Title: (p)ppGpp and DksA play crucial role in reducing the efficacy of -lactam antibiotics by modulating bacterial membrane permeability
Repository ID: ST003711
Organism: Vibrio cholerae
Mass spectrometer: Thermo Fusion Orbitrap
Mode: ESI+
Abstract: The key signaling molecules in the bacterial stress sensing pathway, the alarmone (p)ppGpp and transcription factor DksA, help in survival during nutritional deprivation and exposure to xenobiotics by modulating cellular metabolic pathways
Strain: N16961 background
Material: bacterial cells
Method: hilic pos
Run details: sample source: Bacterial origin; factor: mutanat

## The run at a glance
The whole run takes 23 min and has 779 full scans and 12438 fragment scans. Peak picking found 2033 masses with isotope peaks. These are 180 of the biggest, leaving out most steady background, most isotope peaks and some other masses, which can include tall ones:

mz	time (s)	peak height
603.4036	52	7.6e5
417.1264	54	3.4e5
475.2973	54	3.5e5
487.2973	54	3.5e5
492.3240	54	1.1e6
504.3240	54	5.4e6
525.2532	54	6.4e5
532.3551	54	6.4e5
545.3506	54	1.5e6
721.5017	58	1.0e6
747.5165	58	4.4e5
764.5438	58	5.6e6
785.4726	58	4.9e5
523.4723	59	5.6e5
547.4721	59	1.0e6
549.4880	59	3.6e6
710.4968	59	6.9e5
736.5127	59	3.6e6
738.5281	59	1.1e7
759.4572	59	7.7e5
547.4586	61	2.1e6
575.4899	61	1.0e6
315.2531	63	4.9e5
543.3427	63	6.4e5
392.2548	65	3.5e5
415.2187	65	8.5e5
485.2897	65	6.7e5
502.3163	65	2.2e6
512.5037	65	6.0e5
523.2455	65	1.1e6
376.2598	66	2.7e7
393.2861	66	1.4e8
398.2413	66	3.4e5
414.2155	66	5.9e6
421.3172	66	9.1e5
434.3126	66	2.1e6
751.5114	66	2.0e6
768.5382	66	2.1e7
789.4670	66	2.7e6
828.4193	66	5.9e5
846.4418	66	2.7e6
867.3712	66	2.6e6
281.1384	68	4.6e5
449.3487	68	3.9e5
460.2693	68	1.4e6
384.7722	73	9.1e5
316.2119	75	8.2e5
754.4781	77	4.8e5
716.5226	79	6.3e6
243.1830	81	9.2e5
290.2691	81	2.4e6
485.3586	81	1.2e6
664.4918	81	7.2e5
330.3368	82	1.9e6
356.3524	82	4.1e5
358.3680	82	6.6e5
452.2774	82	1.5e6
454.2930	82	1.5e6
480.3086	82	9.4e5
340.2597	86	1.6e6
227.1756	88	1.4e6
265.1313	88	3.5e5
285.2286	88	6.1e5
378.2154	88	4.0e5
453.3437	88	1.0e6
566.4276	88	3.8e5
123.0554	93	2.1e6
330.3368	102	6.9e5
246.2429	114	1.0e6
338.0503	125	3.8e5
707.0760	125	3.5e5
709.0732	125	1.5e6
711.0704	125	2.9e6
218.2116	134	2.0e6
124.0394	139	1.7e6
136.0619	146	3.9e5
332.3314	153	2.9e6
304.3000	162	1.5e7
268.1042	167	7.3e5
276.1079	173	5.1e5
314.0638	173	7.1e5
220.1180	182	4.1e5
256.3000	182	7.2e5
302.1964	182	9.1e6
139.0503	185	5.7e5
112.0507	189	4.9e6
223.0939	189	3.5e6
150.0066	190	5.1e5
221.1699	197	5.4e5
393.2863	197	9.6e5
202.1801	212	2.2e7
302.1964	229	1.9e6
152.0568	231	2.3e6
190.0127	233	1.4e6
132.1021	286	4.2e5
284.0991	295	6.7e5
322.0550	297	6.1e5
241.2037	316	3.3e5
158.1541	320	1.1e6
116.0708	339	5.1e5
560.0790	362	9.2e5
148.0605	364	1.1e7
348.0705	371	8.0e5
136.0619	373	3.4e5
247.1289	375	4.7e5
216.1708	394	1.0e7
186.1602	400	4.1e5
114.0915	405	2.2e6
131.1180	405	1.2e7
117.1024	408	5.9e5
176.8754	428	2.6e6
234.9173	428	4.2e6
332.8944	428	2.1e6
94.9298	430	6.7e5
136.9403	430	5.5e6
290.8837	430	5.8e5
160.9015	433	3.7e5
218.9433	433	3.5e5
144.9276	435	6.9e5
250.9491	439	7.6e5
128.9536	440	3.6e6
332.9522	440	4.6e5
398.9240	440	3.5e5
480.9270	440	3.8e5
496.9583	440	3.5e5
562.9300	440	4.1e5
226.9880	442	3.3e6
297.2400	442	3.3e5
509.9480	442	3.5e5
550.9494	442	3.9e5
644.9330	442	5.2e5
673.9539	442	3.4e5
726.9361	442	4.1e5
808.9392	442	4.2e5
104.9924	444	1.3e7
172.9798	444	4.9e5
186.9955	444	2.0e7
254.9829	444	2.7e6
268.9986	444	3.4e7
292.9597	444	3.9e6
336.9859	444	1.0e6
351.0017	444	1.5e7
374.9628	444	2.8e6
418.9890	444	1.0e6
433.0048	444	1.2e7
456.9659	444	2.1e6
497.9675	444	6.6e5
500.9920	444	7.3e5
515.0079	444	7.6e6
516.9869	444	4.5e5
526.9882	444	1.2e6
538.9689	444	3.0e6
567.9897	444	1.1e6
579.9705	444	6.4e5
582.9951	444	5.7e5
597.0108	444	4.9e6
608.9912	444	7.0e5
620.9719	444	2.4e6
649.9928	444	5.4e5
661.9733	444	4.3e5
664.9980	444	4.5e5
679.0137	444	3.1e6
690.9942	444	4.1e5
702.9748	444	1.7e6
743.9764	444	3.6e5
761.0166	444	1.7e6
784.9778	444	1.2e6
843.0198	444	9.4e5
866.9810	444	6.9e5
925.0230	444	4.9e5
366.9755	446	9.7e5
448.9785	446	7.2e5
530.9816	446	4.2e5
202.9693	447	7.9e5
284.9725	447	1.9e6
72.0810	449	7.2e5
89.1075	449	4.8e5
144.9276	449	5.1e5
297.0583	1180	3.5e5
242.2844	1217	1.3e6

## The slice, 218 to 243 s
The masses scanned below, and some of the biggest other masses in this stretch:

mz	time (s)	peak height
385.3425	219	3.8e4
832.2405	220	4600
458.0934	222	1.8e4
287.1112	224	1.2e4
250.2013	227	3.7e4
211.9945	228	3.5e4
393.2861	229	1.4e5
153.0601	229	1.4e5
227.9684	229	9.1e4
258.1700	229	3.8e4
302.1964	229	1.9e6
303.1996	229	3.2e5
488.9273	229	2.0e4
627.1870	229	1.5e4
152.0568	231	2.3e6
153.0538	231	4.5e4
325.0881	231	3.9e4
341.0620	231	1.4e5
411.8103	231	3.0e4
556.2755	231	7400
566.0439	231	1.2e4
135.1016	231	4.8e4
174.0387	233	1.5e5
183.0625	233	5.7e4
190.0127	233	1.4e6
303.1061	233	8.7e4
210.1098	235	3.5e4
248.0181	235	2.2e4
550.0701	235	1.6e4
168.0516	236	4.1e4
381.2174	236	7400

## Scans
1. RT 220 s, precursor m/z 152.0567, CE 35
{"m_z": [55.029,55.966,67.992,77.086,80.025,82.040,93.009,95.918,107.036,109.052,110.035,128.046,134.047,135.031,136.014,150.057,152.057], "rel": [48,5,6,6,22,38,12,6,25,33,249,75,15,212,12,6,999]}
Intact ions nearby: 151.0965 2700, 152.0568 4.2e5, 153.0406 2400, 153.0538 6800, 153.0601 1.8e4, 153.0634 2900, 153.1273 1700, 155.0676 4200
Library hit: guanine; C5H5N5O; [M+H]+; Nc1nc2nc[nH]c2c(=O)[nH]1.

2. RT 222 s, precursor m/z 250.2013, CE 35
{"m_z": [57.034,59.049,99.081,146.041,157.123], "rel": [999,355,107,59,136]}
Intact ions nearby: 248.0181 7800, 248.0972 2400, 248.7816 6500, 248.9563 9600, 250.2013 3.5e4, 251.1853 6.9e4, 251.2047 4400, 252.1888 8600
Tentative composition C12H28NO4+. (p = 0.67)

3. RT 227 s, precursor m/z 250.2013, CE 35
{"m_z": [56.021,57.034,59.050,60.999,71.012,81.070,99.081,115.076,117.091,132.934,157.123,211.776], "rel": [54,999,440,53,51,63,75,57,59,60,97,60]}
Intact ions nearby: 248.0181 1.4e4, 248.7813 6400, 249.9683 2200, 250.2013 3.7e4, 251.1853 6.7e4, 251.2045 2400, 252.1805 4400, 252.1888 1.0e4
Tentative composition C12H28NO4+. (p = 0.67)

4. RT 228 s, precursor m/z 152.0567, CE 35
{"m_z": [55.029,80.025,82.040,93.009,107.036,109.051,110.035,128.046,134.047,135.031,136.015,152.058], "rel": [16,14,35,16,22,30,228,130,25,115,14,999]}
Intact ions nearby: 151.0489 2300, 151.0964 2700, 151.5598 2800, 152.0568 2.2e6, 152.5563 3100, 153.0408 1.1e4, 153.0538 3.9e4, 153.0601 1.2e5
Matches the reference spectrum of guanine. Formula C5H5N5O, ion [M+H]+, structure Nc1nc2nc[nH]c2c(=O)[nH]1.

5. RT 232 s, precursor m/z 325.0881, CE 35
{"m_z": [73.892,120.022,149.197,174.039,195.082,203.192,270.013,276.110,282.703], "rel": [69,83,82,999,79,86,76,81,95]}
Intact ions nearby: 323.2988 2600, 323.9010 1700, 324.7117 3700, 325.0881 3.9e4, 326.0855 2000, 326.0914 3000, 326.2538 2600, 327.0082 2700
This mass peaks at the same time as that of scan 1, and together they fit one molecule, C5H5N5O, as [M+H]+ there and [2M+Na]+ here. Likely guanine, Nc1nc(O)c2[nH]cnc2n1 (C5H5N5O, [2M+Na]+). Another ion of the same compound would help confirm this. (p = 0.84)

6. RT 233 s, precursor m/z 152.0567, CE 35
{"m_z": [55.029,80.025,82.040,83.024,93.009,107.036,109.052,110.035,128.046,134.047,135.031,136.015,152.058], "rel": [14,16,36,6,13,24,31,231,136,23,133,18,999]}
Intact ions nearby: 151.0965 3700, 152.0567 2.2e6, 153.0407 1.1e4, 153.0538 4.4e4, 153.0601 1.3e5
C5H5N5O, seen as [M+H]+. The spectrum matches guanine, c12[nH]cnc1nc(N)[nH]c2=O (MSI level 2).

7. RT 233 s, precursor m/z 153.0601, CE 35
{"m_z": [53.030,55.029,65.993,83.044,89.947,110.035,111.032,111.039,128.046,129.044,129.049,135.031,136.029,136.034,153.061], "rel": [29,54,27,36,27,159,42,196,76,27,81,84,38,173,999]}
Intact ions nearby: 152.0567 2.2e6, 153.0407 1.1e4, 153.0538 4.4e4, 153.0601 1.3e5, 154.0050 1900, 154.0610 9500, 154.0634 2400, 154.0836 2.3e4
Losses from the precursor: NH3 to 136.034. Composition C5H6N5O+; not identified further. The selected precursor is its M+1 isotope peak.

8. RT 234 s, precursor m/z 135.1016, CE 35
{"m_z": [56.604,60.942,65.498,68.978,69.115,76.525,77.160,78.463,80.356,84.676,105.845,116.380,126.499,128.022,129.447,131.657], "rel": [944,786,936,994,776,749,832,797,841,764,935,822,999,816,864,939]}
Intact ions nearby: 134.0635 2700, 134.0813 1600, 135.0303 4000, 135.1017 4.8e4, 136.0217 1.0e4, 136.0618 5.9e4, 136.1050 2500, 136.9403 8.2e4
C6H15O3+; most likely C6H14O3 as [M+H]+. No structure assigned. Much of the strong signal is not assigned to this ion.

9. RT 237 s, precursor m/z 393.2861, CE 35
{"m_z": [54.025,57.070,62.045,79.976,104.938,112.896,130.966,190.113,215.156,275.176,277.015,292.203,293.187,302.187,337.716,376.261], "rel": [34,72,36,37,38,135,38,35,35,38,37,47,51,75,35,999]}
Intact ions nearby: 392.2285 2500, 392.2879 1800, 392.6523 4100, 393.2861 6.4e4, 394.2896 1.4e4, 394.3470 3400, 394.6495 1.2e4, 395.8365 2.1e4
Losses from the precursor: NH3 to 376.261. [M+NH4]+ of C21H33N3O3; best candidate, uncertain: CC(C)(C)C(=O)Nc1cc(NC(=O)C(C)(C)C)cc(NC(=O)C(C)(C)C)c1. A better scan would help confirm this. (p = 0.55).
Possible structures for C21H33N3O3 [M+NH4]+ (probability): CC(C)(C)C(=O)Nc1cc(NC(=O)C(C)(C)C)cc(NC(=O)C(C)(C)C)c1: 55%; not listed: 45%

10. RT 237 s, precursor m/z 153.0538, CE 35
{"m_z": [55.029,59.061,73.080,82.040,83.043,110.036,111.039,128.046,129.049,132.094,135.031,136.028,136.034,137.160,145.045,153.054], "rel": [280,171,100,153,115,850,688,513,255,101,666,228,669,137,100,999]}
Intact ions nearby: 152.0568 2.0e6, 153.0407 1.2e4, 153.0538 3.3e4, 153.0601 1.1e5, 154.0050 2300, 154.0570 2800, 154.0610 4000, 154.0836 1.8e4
Not annotated. The spectrum may be mixed.

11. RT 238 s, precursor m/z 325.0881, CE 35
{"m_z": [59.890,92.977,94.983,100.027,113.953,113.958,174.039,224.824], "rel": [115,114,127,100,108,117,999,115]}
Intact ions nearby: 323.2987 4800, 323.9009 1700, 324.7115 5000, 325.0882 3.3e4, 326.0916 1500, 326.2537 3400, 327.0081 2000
This mass peaks at the same time as that of scan 1, and the two masses fit one molecule, C5H5N5O, as [M+H]+ there and [2M+Na]+ here. Likely guanine, Nc1nc(O)c2[nH]cnc2n1 (C5H5N5O, [2M+Na]+). Another ion of the same compound would help confirm this. (p = 0.84)

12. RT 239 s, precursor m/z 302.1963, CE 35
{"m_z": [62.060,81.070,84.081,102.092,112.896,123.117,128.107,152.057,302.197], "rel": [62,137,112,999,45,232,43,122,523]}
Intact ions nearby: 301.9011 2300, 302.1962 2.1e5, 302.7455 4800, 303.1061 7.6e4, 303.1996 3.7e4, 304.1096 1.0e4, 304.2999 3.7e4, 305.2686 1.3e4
[M+H]+ of C15H27NO5; best candidate, uncertain: CC1(C)CC(OC(=O)CCC(=O)O)CC(C)(C)N1CCO. (p = 0.64).
Possible structures for C15H27NO5 [M+H]+ (probability): CC1(C)CC(OC(=O)CCC(=O)O)CC(C)(C)N1CCO: 64%; CC1(C)CC(O)CC(C)(C)N1CCOC(=O)CCC(=O)O: 5%; CCON1C(C)(C)CC(OC(=O)CCC(=O)O)CC1(C)C: 4%; CC(O)N1C(C)(C)CC(OC(=O)CCC(=O)O)CC1(C)C: 3%; not listed: 24%

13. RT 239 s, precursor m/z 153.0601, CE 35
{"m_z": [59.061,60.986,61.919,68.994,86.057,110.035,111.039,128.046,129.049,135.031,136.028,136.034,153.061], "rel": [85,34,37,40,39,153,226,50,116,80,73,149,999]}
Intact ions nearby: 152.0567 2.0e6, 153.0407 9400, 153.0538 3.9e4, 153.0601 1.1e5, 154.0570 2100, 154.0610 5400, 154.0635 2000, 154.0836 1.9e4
Losses from the precursor: NH3 to 136.034. Composition C5H6N5O+; not identified further. The selected precursor is its M+1 isotope peak.

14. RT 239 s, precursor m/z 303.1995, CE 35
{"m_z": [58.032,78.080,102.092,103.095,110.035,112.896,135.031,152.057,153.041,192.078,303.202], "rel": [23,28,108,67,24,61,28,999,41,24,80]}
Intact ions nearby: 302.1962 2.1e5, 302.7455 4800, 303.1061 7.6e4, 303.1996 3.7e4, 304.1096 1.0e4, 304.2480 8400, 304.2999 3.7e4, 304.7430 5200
Composition C15H28NO5+; not identified further. The selected precursor is its M+1 isotope peak. The spectrum may be mixed.

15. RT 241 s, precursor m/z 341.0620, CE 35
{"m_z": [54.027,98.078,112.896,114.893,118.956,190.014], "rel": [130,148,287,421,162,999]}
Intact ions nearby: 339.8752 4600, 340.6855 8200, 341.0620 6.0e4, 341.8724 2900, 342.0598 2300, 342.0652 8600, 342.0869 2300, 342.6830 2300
This mass peaks at the same time as that of scan 1, and together they fit one molecule, C5H5N5O, as [M+H]+ there and [2M+K]+ here. Going by this scan only: Reads as inorganic or metal-containing ion. A better scan would help confirm this. (p = 0.78)

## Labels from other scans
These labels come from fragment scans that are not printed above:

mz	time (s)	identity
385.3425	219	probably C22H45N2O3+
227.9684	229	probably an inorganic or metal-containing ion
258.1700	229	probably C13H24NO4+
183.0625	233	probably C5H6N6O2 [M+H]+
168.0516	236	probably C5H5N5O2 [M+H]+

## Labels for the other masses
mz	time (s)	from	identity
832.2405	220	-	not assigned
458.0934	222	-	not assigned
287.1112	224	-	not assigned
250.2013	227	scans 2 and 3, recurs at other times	tentatively C12H28NO4+ (perhaps background, or a peak's tail)
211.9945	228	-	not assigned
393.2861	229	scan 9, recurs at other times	tentatively CC(C)(C)C(=O)Nc1cc(NC(=O)C(C)(C)C)cc(NC(=O)C(C)(C)C)c1, C21H33N3O3 [M+NH4]+, usually a lab contaminant (perhaps background, or a peak's tail)
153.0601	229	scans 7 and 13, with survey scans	probably an isotope peak of 152.0568
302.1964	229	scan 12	tentatively CC1(C)CC(OC(=O)CCC(=O)O)CC(C)(C)N1CCO, C15H27NO5 [M+H]+, usually a lab contaminant
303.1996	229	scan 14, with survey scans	probably an isotope peak of 302.1964
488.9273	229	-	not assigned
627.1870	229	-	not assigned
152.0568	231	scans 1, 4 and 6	putatively guanine, C5H5N5O [M+H]+
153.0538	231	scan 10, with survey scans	probably an isotope peak of 152.0568
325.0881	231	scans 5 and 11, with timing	probably [2M+Na]+ of the molecule that gives 152.0568 (putatively guanine)
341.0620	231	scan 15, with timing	probably [2M+K]+ of the molecule that gives 152.0568 (putatively guanine)
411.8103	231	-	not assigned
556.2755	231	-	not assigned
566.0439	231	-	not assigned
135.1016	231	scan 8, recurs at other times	probably C6H14O3 [M+H]+ (the spectrum may be mixed) (perhaps background, or a peak's tail)
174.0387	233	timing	probably [M+Na]+ of the molecule that gives 152.0568 (putatively guanine)
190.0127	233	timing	probably [M+K]+ of the molecule that gives 152.0568 (putatively guanine)
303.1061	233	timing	probably [2M+H]+ of the molecule that gives 152.0568 (putatively guanine)
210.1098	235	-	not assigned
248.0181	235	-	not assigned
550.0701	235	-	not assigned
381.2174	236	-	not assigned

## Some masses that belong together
- At 231 s, 6 masses probably come from one molecule, putatively guanine (C5H5N5O): 152.0568 [M+H]+, 174.0387 [M+Na]+, 190.0127 [M+K]+, 303.1061 [2M+H]+, 325.0881 [2M+Na]+ and 341.0620 [2M+K]+.